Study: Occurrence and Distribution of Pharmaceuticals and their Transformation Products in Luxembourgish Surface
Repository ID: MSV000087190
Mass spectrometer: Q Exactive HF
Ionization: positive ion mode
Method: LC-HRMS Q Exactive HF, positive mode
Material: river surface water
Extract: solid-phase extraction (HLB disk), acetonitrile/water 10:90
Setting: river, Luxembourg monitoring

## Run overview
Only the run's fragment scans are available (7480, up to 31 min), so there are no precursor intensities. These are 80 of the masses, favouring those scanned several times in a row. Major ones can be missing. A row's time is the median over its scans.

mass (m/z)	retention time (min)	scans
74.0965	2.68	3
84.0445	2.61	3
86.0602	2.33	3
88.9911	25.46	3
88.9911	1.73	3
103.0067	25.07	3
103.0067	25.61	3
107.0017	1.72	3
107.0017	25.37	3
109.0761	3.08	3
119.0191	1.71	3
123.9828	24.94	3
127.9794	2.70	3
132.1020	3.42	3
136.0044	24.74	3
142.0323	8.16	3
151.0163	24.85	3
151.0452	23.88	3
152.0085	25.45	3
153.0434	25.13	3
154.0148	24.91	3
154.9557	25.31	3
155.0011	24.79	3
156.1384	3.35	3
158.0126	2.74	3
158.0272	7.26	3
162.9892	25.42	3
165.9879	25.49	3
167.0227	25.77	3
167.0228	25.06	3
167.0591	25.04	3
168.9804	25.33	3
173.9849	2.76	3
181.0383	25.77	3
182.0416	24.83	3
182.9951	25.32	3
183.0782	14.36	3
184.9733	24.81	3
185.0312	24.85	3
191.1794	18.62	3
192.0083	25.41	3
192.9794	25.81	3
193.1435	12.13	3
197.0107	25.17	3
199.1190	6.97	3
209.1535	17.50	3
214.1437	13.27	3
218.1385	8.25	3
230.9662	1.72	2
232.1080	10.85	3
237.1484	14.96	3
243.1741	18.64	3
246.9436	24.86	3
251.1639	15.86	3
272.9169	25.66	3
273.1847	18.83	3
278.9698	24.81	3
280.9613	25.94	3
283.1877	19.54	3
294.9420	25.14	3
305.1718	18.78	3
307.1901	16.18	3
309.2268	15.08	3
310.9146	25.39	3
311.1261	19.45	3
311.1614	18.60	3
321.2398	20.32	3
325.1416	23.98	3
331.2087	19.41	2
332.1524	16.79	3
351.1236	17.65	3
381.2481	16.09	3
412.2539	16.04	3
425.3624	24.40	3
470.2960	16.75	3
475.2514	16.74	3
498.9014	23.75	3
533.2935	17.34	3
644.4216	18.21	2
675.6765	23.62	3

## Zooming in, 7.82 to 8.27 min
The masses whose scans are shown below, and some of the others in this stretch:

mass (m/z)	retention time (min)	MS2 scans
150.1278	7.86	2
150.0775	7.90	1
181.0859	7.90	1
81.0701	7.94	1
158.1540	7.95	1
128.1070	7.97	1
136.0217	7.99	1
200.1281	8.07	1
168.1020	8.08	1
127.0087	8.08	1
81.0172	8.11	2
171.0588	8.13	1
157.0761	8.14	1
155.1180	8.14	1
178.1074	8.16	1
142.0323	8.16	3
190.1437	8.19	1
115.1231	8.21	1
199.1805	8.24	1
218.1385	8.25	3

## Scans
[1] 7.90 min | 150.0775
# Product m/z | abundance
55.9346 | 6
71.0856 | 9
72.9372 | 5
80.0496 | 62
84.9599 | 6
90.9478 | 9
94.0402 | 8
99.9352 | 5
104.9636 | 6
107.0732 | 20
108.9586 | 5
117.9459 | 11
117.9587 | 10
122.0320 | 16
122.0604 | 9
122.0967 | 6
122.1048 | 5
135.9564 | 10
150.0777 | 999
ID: Tentative composition C6H8N5+.

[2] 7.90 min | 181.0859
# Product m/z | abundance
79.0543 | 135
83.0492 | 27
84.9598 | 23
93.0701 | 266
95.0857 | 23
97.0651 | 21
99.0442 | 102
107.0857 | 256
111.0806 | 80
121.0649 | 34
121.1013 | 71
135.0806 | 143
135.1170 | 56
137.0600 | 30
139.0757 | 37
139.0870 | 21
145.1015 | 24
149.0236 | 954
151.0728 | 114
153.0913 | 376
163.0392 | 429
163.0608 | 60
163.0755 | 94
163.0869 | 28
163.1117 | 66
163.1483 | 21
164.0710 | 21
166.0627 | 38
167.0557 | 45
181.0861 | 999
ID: Mass differences fit CO to 153.0913, CH2O2 to 135.0806, C2H2O3 to 107.0857. The ion is C10H13O3+.

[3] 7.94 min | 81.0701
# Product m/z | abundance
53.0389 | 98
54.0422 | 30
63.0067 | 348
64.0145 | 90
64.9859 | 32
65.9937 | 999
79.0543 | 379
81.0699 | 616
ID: The ion is C6H9+. May be an in-source fragment.

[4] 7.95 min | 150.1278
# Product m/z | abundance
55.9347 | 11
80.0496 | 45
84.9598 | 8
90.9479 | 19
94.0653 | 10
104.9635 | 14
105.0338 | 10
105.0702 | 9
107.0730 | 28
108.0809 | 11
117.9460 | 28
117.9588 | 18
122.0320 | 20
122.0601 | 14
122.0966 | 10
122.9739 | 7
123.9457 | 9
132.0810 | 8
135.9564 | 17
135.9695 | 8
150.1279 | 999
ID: Mass differences fit C2H4 to 122.0966, C3H6 to 108.0809, C2H7N to 105.0702, C4H8 to 94.0653. Assigned product ions: 122.0966 C8H12N+, 108.0809 C7H10N+, 80.0496 C5H6N+. The ion is C10H16N+.

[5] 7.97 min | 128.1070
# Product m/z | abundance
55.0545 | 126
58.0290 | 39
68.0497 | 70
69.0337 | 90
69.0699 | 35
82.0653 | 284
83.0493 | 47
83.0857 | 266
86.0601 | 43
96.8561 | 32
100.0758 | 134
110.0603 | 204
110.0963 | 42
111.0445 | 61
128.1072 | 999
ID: Mass differences fit C2H4 to 100.0758, CH3NO to 83.0857, C2H6O to 82.0653, C3H9N to 69.0337. Likely formula C7H13NO ([M+H]+, ion C7H14NO+).

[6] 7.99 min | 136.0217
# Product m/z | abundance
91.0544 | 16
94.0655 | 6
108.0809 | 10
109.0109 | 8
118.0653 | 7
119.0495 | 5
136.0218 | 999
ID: Mass differences fit HCN to 109.0109. Tentative composition C7H6NS+.

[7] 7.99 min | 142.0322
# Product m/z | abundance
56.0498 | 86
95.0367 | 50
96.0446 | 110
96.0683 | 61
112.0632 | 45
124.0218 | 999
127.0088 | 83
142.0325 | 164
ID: Fragment formulas: 124.0218 C6H6NS+, 96.0446 C5H6NO+, 56.0498 C3H6N+. The ion is C6H8NOS+.

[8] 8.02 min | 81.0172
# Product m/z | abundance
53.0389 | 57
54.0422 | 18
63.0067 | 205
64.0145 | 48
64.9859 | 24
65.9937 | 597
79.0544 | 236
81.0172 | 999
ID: Mass differences fit H2O to 63.0067. No confident formula. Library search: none.

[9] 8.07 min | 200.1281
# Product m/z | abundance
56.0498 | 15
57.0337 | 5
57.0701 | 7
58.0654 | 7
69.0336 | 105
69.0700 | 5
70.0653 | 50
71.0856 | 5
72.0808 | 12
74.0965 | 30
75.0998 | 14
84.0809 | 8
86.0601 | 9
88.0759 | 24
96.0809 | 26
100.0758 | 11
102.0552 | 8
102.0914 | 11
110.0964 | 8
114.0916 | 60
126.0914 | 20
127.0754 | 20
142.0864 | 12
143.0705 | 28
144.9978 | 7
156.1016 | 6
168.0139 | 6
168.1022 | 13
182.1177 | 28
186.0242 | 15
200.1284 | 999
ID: Peaks explained: 114.0916 C6H12NO+, 69.0336 C4H5O+. The ion is C10H18NO3+.

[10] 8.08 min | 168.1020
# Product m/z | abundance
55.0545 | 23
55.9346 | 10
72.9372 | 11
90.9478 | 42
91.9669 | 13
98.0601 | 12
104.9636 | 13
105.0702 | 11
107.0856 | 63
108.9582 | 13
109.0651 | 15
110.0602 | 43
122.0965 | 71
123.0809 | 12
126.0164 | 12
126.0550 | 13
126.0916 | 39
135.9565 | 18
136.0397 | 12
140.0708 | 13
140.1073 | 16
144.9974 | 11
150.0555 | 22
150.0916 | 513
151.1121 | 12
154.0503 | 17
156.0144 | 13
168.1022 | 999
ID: Likely formula C9H13NO2 ([M+H]+, ion C9H14NO2+).

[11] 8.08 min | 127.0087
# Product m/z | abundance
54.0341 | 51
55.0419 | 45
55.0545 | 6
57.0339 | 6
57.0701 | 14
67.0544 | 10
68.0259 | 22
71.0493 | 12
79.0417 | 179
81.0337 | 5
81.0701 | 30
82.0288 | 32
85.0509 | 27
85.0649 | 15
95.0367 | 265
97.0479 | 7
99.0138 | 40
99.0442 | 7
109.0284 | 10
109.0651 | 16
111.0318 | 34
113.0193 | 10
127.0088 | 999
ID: Mass differences fit CO to 99.0138. Small ions: 82.0288 C4H4NO+, 54.0341 C3H4N+. No confident formula. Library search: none.

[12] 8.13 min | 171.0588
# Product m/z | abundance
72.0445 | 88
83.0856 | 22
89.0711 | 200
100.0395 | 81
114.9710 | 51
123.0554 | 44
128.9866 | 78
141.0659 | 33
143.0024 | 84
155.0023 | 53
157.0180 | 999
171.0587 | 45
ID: Small ions: 72.0445 C3H6NO+. No confident formula. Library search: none.

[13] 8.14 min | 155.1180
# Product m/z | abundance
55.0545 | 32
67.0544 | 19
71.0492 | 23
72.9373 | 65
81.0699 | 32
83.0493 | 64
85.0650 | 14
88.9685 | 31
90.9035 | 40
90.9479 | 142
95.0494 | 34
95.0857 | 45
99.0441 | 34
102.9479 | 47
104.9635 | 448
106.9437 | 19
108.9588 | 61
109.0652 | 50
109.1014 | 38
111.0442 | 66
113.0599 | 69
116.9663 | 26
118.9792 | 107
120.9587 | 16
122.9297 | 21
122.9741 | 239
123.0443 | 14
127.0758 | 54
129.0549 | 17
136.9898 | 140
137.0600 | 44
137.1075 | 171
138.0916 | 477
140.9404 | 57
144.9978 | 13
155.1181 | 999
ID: Mass differences fit NH3 to 138.0916, H2O to 137.1075. Fragments: 138.0916 C8H12NO+, 137.1075 C8H13N2+, 109.0652 C7H9O+, 95.0857 C7H11+, 95.0494 C6H7O+, 83.0493 C5H7O+. Likely formula C8H14N2O ([M+H]+, ion C8H15N2O+).

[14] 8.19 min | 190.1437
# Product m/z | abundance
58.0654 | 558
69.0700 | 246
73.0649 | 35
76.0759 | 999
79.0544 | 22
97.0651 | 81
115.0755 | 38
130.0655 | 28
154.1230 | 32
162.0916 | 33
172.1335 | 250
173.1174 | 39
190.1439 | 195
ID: Mass differences fit H2O to 172.1335. [M+H]+ of C9H19NO3; best candidate, uncertain: 6-hydroxy-N-(3-hydroxypropyl)hexanamide, O=C(CCCCCO)NCCCO.
Ranked candidates for C9H19NO3 [M+H]+: 6-hydroxy-N-(3-hydroxypropyl)hexanamide, O=C(CCCCCO)NCCCO 0.68; 6-hydroxy-N-(2-hydroxypropyl)hexanamide, CC(O)CNC(=O)CCCCCO 0.09; something else 0.23

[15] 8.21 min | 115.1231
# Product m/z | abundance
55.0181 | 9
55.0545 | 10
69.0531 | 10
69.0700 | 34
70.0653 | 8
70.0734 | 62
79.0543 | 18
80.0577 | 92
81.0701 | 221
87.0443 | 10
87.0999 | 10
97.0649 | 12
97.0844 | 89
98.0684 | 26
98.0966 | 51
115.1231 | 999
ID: Mass differences fit NH3 to 98.0966. Assigned product ions: 98.0966 C6H12N+, 69.0700 C5H9+, 55.0545 C4H7+. Likely formula C6H14N2 ([M+H]+, ion C6H15N2+).

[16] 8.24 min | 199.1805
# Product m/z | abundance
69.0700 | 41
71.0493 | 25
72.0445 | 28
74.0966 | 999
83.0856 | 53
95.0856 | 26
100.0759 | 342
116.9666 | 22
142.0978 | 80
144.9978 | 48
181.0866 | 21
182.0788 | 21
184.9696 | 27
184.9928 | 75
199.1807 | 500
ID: [M+H]+ of C11H22N2O; a weak lead is 3-cyclohexyl-1,1-diethylurea, CCN(CC)C(=O)NC1CCCCC1 or something close to it.
Ranked candidates for C11H22N2O [M+H]+: 3-cyclohexyl-1,1-diethylurea, CCN(CC)C(=O)NC1CCCCC1 0.28; something else 0.72

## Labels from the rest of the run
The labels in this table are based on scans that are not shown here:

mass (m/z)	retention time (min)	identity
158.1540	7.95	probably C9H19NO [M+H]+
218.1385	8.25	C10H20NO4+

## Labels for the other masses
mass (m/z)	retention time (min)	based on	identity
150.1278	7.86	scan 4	probably C10H16N+
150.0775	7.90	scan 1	tentatively C6H8N5+
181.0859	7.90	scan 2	probably C10H13O3+
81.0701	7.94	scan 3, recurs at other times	probably C6H9+ (perhaps background, or a peak's tail)
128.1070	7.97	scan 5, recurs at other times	probably C7H13NO [M+H]+ (perhaps background, or a peak's tail)
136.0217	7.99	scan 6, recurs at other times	tentatively C7H6NS+ (perhaps background, or a peak's tail)
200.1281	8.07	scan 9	C10H18NO3+
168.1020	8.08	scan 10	probably C9H13NO2 [M+H]+
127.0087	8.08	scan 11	unlabelled
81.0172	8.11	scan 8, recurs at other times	unlabelled (perhaps background, or a peak's tail)
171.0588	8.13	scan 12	unlabelled
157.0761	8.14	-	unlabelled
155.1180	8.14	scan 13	probably C8H14N2O [M+H]+
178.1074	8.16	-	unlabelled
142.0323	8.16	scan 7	C6H8NOS+
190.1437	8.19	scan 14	tentatively 6-hydroxy-N-(3-hydroxypropyl)hexanamide, C9H19NO3 [M+H]+, usually a lab contaminant
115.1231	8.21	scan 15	probably C6H14N2 [M+H]+
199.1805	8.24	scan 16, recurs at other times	tentatively 3-cyclohexyl-1,1-diethylurea or an isomer, C11H22N2O [M+H]+ (perhaps background, or a peak's tail)